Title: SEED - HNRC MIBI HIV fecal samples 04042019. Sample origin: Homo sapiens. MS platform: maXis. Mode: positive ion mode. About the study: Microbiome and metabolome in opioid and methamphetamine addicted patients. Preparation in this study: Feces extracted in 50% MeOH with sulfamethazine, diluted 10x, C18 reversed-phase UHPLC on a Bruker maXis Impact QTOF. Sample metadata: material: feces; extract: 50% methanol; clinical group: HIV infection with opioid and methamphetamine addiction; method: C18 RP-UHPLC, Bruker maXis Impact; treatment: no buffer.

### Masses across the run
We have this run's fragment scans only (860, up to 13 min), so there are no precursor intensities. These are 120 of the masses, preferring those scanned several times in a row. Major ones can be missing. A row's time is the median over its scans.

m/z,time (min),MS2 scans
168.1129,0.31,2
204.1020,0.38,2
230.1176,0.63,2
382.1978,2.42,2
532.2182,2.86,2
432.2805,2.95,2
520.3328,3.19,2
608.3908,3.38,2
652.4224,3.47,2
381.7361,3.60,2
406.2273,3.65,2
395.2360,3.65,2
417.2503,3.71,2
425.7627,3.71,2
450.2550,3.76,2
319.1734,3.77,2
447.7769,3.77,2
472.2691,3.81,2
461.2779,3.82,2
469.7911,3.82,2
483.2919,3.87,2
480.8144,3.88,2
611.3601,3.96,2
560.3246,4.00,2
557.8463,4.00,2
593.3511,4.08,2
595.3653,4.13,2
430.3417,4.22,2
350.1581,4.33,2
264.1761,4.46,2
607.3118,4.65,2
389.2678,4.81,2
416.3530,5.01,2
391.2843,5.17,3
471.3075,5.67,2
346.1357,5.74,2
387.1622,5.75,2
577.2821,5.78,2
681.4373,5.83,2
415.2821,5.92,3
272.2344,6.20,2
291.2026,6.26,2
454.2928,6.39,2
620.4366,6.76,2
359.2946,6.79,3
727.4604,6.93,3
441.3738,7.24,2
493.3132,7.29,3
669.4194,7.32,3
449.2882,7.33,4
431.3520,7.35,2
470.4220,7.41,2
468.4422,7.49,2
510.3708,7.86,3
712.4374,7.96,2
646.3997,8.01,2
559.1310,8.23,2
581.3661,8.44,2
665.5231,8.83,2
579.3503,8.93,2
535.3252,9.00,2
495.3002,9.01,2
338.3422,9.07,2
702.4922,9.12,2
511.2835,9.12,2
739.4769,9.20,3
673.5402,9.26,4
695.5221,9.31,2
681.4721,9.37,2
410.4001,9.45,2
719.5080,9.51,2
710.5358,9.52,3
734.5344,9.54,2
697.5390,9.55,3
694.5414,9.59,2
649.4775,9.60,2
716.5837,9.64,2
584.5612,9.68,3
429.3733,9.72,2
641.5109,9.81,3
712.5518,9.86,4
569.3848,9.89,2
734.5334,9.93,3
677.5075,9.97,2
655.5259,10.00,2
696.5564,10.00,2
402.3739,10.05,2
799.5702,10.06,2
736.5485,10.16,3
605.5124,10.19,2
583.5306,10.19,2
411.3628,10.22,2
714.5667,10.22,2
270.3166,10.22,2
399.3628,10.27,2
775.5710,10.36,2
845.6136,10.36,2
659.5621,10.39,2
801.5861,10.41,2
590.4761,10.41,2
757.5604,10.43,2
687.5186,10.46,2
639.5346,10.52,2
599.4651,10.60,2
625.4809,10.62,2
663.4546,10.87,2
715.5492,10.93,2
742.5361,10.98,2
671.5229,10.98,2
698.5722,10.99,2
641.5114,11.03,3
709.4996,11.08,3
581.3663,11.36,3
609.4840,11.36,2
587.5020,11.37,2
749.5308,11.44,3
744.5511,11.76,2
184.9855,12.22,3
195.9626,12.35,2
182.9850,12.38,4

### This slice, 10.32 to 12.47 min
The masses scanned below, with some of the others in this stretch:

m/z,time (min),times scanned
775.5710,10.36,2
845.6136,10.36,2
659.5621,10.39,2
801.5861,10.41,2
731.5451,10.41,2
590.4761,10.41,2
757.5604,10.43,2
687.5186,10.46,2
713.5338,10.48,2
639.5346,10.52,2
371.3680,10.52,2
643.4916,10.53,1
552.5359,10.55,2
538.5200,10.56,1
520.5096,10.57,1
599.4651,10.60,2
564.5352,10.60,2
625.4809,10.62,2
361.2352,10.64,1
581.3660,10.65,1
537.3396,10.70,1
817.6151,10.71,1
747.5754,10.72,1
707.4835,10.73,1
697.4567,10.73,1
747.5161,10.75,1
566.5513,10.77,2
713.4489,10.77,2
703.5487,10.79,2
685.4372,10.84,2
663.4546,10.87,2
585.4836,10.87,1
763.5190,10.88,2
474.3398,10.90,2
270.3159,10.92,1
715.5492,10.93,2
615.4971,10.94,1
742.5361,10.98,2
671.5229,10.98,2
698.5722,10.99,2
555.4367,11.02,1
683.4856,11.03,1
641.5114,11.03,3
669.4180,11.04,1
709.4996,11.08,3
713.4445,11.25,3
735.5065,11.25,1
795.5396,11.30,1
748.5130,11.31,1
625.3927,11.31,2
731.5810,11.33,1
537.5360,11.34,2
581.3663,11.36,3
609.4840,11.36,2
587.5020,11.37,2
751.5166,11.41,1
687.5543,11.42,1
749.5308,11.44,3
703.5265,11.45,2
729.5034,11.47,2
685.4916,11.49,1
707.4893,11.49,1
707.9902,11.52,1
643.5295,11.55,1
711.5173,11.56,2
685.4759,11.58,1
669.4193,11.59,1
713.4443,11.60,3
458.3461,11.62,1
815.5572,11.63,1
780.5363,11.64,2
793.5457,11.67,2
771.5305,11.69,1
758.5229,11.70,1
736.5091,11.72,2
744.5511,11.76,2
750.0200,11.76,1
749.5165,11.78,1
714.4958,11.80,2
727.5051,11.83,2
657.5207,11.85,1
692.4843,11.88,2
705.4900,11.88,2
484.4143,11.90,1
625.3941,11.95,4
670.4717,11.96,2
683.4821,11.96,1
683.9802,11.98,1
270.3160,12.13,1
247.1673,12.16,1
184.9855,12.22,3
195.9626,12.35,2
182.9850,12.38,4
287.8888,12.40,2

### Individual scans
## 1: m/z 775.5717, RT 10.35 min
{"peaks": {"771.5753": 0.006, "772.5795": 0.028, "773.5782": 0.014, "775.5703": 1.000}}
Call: Ion formula probably C44H80NaO9+. Another ion of the same compound would help confirm this.

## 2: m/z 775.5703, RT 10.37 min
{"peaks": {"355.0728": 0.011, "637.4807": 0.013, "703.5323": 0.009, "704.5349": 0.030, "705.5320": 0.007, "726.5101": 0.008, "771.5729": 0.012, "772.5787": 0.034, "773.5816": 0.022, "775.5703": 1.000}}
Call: Ion formula probably C44H80NaO9+. Another ion of the same compound would help confirm this.

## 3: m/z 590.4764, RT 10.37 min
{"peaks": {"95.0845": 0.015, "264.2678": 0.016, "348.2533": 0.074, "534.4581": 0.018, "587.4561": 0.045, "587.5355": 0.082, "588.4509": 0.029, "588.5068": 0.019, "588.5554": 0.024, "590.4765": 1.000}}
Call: Ion formula probably C34H65NNaO5+. A better scan would help confirm this.

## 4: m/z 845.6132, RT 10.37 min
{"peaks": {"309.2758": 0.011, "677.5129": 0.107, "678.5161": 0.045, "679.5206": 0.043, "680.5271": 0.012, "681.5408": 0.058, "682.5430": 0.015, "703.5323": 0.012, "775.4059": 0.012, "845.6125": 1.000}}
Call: Ion formula probably C48H86NaO10+. Another ion of the same compound would help confirm this.

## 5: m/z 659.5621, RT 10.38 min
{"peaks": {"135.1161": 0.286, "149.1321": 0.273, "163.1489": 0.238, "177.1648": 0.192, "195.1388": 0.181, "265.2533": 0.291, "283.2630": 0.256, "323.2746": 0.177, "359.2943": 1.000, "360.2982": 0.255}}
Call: Ion C42H75O5+, likely [M+H]+ of C42H74O5; structure open. Confidence 0.84. Likely class: Steroids and steroid derivatives.
Peaks: 359.2943 C24H39O2+ | 323.2746 C24H35+ | 283.2630 C18H35O2+ | 265.2533 C18H33O+ | 195.1388 C12H19O2+ | 177.1648 C13H21+ | 163.1489 C12H19+ | 149.1321 C11H17+ | 135.1161 C10H15+

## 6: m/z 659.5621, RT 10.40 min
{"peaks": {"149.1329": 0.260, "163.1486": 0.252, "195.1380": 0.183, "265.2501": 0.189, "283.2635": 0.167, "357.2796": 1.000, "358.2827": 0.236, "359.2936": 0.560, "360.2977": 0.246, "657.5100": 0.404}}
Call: Ion C42H75O5+, likely [M+H]+ of C42H74O5; structure open. A better scan would help confirm this. Confidence 0.82.
Peaks: 359.2936 C24H39O2+ | 357.2796 C24H37O2+ | 283.2635 C18H35O2+ | 195.1380 C12H19O2+ | 163.1486 C12H19+ | 149.1329 C11H17+

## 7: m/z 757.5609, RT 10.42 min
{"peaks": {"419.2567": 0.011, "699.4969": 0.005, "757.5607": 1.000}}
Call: Ion formula probably C44H78NaO8+. Another ion of the same compound would help confirm this.

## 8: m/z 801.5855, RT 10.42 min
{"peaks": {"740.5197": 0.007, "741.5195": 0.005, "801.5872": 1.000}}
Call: Ion C46H82NaO9+, likely [M+Na]+ of C46H82O9; structure open. Another ion of the same compound would help confirm this. Confidence 0.73.

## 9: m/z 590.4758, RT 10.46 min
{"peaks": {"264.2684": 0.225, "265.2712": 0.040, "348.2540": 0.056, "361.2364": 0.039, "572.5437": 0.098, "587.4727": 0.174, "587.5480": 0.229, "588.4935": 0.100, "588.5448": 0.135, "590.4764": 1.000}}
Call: Ion formula probably C34H65NNaO5+. A better scan would help confirm this.

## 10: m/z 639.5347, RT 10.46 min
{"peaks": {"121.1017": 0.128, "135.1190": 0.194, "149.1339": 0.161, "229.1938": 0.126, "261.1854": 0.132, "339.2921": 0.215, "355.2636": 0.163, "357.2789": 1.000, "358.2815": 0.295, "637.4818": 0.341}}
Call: Ion formula probably C42H71O4+. Confidence 0.60. Likely class: Steroids and steroid derivatives.
Peaks: 357.2789 C24H37O2+ | 355.2636 C24H35O2+ | 261.1854 C17H25O2+ | 229.1938 C17H25+ | 121.1017 C9H13+

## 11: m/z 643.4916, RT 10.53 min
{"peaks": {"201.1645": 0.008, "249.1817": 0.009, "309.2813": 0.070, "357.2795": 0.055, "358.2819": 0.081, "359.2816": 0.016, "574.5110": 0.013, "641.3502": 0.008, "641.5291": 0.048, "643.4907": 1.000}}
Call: Ion formula probably C38H68NaO6+. A better scan would help confirm this.

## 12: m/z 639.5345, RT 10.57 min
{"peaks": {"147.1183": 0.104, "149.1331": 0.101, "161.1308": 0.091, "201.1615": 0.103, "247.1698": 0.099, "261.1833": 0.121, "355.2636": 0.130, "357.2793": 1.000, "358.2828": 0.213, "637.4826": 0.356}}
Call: Ion formula probably C42H71O4+. Confidence 0.60. Likely class: Steroids and steroid derivatives.
Peaks: 357.2793 C24H37O2+ | 355.2636 C24H35O2+ | 247.1698 C16H23O2+ | 149.1331 C11H17+

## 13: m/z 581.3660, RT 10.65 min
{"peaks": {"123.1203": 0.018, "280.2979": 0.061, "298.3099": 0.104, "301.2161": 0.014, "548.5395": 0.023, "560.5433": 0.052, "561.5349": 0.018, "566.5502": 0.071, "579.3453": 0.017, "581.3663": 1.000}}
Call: Ion formula probably C30H54NaO9+. Another ion of the same compound would help confirm this.

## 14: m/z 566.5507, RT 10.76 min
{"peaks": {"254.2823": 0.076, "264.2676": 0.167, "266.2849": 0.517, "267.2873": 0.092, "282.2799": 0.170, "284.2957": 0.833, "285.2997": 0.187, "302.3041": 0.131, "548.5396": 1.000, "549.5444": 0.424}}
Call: A weak lead: Cer 36:1;O2, C36H71NO3, [M+H]+. Confidence 0.57.
Peaks: 548.5396 C36H70NO2+ | 302.3041 C18H40NO2+ | 284.2957 C18H38NO+ | 282.2799 C18H36NO+ | 266.2849 C18H36N+ | 264.2676 C18H34N+

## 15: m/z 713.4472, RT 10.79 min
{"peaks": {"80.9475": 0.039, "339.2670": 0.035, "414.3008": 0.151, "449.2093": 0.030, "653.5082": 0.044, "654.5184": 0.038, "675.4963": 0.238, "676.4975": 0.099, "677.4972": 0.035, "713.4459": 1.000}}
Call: Ion formula probably C37H62N4NaO8+. A better scan would help confirm this.

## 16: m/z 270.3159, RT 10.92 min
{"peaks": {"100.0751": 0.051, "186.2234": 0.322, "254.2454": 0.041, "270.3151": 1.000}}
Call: Ion formula C18H40N+; adduct and structure open. A better scan would help confirm this.

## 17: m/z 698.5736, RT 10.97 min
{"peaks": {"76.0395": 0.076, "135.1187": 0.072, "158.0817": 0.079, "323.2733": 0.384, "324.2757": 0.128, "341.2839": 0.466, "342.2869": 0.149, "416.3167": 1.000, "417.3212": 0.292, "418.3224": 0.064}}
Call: [M+H]+ of C44H75NO5; a weak lead is CCCCCCCCC=CCCCCCCCC(=O)OC1CCC2(C)C(CCC3C2CCC2(C)C(C(C)CCC(=O)NCC(=O)O)CCC32)C1 or something close to it. Confidence 0.64. Likely class: Steroids and steroid derivatives.
Peaks: 416.3167 C26H42NO3+ | 341.2839 C24H37O+ | 323.2733 C24H35+ | 158.0817 C7H12NO3+ | 76.0395 C2H6NO2+

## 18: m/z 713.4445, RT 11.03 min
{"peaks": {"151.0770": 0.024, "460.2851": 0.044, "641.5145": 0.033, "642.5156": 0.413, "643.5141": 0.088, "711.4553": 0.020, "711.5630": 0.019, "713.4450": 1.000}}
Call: Ion formula probably C37H62N4NaO8+. A better scan would help confirm this.

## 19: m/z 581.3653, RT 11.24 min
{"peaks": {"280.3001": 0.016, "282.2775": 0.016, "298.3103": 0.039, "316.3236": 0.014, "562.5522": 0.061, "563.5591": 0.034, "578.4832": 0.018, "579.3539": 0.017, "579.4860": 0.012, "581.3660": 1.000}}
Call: Ion formula probably C30H54NaO9+. Another ion of the same compound would help confirm this.

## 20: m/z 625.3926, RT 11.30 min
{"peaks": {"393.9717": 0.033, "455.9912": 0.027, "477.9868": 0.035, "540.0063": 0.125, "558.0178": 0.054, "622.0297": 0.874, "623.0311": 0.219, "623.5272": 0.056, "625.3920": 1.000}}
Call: Ion formula probably C32H58NaO10+. Another ion of the same compound would help confirm this. Some main peaks are unassigned, so the spectrum may be mixed.

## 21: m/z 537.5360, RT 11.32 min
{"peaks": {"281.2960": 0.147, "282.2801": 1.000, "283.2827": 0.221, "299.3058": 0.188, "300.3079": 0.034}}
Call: [M+H]+ of C34H68N2O2; a weak lead is N-[2-(hexadecanoylamino)ethyl]hexadecanamide, CCCCCCCCCCCCCCCC(=O)NCCNC(=O)CCCCCCCCCCCCCCC or something close to it. Confidence 0.68. Likely class: Fatty Acyls.
Peaks: 299.3058 C18H39N2O+ | 282.2801 C18H36NO+ | 281.2960 C18H37N2+

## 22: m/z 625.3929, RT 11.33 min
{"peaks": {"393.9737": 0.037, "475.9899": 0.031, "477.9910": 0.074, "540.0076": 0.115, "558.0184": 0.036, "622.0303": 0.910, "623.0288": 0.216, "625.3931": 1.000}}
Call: Ion formula probably C32H58NaO10+. Another ion of the same compound would help confirm this. Some main peaks are unassigned, so the spectrum may be mixed.

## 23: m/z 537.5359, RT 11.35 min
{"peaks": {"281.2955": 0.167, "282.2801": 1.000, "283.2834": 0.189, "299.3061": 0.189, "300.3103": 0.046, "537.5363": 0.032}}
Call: [M+H]+ of C34H68N2O2; a weak lead is N-[2-(hexadecanoylamino)ethyl]hexadecanamide, CCCCCCCCCCCCCCCC(=O)NCCNC(=O)CCCCCCCCCCCCCCC or something close to it. Confidence 0.68. Likely class: Fatty Acyls.
Peaks: 537.5363 precursor | 299.3061 C18H39N2O+ | 282.2801 C18H36NO+ | 281.2955 C18H37N2+

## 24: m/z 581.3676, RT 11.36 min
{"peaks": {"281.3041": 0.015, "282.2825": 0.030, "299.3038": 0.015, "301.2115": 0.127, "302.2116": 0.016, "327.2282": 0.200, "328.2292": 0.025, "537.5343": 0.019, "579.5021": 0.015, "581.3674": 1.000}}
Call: Ion formula probably C30H54NaO9+. Another ion of the same compound would help confirm this. Confidence 0.56.
Peaks: 581.3674 precursor | 327.2282 C20H32NaO2+

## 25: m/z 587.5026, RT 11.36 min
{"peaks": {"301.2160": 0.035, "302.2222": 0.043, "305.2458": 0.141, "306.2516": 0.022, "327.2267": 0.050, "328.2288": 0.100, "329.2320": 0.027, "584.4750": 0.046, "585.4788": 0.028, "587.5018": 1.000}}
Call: Ion formula probably C36H68NaO4+.

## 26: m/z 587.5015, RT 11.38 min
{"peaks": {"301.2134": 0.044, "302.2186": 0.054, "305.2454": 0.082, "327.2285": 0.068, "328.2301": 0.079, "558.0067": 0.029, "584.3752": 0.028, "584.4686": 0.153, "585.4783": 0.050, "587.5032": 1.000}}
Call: Ion formula probably C36H68NaO4+.

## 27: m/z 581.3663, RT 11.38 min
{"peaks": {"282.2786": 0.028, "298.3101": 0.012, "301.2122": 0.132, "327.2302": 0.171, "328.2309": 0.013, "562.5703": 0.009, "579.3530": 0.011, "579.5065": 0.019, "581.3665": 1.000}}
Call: Ion C30H54NaO9+, likely [M+Na]+ of C30H54O9; structure open. Another ion of the same compound would help confirm this. Confidence 0.84.
Peaks: 581.3665 precursor | 327.2302 C20H32NaO2+ | 301.2122 C18H30NaO2+

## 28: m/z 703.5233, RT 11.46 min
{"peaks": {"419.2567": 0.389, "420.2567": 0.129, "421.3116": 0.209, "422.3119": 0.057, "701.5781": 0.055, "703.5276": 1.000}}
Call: Ion formula probably C39H72N2NaO7+. A better scan would help confirm this.

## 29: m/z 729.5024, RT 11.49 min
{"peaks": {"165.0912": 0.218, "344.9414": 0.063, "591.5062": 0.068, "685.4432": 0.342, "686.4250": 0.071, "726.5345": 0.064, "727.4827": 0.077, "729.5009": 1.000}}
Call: Formula candidates: C40H70N2NaO8+ 0.14. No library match.

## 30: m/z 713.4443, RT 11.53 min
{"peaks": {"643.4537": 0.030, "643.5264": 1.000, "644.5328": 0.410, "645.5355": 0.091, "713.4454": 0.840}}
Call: Ion formula C36H66NaO12+; adduct and structure open. Another ion of the same compound would help confirm this. Some main peaks are unassigned, so the spectrum may be mixed.

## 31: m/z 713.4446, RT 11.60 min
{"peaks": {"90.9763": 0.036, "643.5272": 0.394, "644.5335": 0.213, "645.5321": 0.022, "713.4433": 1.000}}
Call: Ion formula C36H66NaO12+; adduct and structure open. Another ion of the same compound would help confirm this.

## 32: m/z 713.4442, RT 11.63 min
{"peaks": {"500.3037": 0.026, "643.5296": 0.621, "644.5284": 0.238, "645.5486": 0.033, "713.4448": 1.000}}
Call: Ion formula C36H66NaO12+; adduct and structure open. Another ion of the same compound would help confirm this.

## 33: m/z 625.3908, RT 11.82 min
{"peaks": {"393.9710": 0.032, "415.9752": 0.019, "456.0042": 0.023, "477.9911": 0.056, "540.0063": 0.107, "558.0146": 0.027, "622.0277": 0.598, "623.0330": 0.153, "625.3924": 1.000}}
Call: Ion formula probably C32H58NaO10+. Another ion of the same compound would help confirm this.

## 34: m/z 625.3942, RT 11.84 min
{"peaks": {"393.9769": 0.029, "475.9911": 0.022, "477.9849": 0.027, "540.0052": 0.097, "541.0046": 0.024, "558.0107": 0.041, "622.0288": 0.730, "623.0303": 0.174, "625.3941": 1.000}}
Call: Ion formula probably C32H58NaO10+. Another ion of the same compound would help confirm this.

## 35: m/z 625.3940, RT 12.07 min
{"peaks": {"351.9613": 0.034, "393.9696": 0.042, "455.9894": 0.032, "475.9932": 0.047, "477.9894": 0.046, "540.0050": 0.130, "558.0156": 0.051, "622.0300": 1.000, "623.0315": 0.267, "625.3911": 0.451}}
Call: Ion formula C32H58NaO10+; adduct and structure open. Another ion of the same compound would help confirm this. Some main peaks are unassigned, so the spectrum may be mixed.

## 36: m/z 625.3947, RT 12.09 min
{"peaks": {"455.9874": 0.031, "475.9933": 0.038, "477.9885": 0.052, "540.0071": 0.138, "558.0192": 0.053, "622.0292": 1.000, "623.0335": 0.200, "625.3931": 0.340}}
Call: Ion formula probably C32H58NaO10+. Another ion of the same compound would help confirm this. Some main peaks are unassigned, so the spectrum may be mixed.

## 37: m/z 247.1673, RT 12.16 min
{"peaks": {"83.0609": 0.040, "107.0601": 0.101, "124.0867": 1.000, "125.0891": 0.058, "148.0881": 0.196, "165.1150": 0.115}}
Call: Ion formula probably C12H19N6+. Confidence 0.74.
Peaks: 124.0867 C6H10N3+ | 107.0601 C6H7N2+

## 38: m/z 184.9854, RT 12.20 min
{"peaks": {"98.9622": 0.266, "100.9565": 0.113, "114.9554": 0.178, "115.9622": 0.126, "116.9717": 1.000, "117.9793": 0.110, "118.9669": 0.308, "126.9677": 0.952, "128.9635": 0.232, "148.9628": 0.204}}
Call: Likely inorganic or metal-containing ion. Confidence 0.80.

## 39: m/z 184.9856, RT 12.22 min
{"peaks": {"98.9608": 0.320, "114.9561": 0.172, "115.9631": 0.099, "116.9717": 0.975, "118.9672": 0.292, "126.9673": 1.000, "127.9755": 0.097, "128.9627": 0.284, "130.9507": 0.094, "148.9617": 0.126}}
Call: Likely inorganic or metal-containing ion. Confidence 0.80.

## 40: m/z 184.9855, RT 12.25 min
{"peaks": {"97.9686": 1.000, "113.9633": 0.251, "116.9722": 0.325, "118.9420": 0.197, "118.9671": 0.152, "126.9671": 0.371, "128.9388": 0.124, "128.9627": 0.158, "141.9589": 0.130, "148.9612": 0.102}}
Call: Likely inorganic or metal-containing ion. Confidence 0.80.

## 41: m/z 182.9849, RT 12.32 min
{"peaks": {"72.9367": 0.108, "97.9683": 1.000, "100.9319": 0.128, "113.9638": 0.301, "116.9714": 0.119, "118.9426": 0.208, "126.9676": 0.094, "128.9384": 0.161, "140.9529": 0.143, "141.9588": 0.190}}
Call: Likely inorganic or metal-containing ion. Confidence 0.80.

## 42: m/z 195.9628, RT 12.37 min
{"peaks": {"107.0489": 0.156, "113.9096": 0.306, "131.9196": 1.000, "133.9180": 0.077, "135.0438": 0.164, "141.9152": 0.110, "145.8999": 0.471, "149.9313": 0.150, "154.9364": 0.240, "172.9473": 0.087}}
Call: Likely inorganic or metal-containing ion. Confidence 0.80.

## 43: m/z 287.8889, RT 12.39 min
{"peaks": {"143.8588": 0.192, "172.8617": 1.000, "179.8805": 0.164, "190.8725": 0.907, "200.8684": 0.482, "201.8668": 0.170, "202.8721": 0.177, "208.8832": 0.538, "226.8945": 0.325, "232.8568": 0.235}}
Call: Likely inorganic or metal-containing ion. Confidence 0.80.

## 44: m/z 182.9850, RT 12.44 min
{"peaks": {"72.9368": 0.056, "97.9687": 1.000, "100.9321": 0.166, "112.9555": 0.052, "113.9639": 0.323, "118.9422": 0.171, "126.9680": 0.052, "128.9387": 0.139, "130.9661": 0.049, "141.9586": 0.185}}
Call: Likely inorganic or metal-containing ion. Confidence 0.80.

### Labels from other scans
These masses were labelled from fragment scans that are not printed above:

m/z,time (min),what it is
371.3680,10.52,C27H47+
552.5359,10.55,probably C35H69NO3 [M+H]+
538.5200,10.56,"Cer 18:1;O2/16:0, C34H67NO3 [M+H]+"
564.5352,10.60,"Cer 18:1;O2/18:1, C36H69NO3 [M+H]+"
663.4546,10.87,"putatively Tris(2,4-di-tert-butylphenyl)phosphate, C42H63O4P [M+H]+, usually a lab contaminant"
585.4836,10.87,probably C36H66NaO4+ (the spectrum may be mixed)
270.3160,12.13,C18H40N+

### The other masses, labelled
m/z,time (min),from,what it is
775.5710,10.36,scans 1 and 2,tentatively C44H80NaO9+
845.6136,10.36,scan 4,tentatively C48H86NaO10+
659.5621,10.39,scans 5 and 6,probably C42H74O5 [M+H]+
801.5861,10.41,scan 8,probably C46H82O9 [M+Na]+
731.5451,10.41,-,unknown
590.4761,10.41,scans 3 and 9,tentatively C34H65NNaO5+
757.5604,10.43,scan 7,tentatively C44H78NaO8+
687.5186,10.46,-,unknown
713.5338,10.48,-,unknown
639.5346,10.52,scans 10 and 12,tentatively C42H71O4+
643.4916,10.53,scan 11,tentatively C38H68NaO6+
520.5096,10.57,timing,probably [M+H-H2O]+ of the molecule that gives 538.5200 (Cer 18:1;O2/16:0)
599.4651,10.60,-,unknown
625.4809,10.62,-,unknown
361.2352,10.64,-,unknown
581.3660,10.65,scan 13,tentatively C30H54NaO9+
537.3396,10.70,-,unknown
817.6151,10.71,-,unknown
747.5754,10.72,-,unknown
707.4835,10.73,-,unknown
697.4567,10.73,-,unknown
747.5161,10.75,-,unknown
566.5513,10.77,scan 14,"tentatively Cer 36:1;O2, C36H71NO3 [M+H]+"
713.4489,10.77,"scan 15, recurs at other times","tentatively C37H62N4NaO8+ (perhaps background, or a peak's tail)"
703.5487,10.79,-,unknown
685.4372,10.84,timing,"probably [M+Na]+ of the molecule that gives 663.4546 (putatively Tris(2,4-di-tert-butylphenyl)phosphate), usually a lab contaminant"
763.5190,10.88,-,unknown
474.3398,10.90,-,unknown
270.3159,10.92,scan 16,probably C18H40N+
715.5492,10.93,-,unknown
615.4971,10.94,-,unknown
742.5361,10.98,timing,probably [M+2Na-H]+ of the molecule that gives 698.5722 (C44H75NO5)
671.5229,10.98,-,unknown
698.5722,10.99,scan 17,"tentatively CCCCCCCCC=CCCCCCCCC(=O)OC1CCC2(C)C(CCC3C2CCC2(C)C(C(C)CCC(=O)NCC(=O)O)CCC32)C1 or an isomer, C44H75NO5 [M+H]+"
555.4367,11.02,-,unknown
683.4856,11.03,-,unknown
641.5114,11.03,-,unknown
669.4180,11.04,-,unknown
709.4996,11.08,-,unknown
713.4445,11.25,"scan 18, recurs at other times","tentatively C37H62N4NaO8+ (perhaps background, or a peak's tail)"
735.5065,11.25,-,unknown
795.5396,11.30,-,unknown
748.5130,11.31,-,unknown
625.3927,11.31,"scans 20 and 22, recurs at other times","tentatively C32H58NaO10+ (the spectrum may be mixed) (perhaps background, or a peak's tail)"
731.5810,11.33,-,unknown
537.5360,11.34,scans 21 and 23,"tentatively N-[2-(hexadecanoylamino)ethyl]hexadecanamide or an isomer, C34H68N2O2 [M+H]+, usually a lab contaminant"
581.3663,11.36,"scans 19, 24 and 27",probably C30H54O9 [M+Na]+
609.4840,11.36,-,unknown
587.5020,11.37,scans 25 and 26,tentatively C36H68NaO4+
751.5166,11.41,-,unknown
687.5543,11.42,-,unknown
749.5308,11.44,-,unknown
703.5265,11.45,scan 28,tentatively C39H72N2NaO7+
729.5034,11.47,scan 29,unknown
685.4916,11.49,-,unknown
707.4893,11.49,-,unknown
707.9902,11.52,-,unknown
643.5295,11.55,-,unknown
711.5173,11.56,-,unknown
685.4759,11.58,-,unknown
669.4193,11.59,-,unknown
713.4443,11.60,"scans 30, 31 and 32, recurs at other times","probably C36H66NaO12+ (the spectrum may be mixed) (perhaps background, or a peak's tail)"
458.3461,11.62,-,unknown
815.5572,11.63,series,"likely an ethoxylated polymer, in a series with steps of C2H4O"
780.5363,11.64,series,"likely an ethoxylated polymer, in a series with steps of C2H4O"
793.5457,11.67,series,"likely an ethoxylated polymer, in a series with steps of C2H4O"
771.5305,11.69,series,"likely an ethoxylated polymer, in a series with steps of C2H4O"
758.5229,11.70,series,"likely an ethoxylated polymer, in a series with steps of C2H4O"
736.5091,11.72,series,"likely an ethoxylated polymer, in a series with steps of C2H4O"
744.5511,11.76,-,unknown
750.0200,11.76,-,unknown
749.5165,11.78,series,"likely an ethoxylated polymer, in a series with steps of C2H4O"
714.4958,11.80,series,"likely an ethoxylated polymer, in a series with steps of C2H4O"
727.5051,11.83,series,"likely an ethoxylated polymer, in a series with steps of C2H4O"
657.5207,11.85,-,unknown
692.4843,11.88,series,"likely an ethoxylated polymer, in a series with steps of C2H4O"
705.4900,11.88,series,"likely an ethoxylated polymer, in a series with steps of C2H4O"
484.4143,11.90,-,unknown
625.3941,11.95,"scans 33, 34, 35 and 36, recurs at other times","tentatively C32H58NaO10+ (perhaps background, or a peak's tail)"
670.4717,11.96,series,"likely an ethoxylated polymer, in a series with steps of C2H4O"
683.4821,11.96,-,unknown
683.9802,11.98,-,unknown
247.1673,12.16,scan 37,tentatively C12H19N6+
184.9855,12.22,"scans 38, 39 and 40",probably an inorganic or metal-containing ion
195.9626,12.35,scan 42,probably an inorganic or metal-containing ion
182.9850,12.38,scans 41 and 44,probably an inorganic or metal-containing ion
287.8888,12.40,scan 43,probably an inorganic or metal-containing ion

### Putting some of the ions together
- At 10.56 min, 2 masses probably come from one molecule, Cer 18:1;O2/16:0 (C34H67NO3): 538.5200 [M+H]+ and 520.5096 [M+H-H2O]+.
- At 10.87 min, 2 masses probably come from one molecule, putatively Tris(2,4-di-tert-butylphenyl)phosphate (C42H63O4P), usually a lab contaminant: 663.4546 [M+H]+ and 685.4372 [M+Na]+.
- At 10.99 min, 2 masses probably come from one molecule, tentatively CCCCCCCCC=CCCCCCCCC(=O)OC1CCC2(C)C(CCC3C2CCC2(C)C(C(C)CCC(=O)NCC(=O)O)CCC32)C1 or an isomer (C44H75NO5): 698.5722 [M+H]+ and 742.5361 [M+2Na-H]+.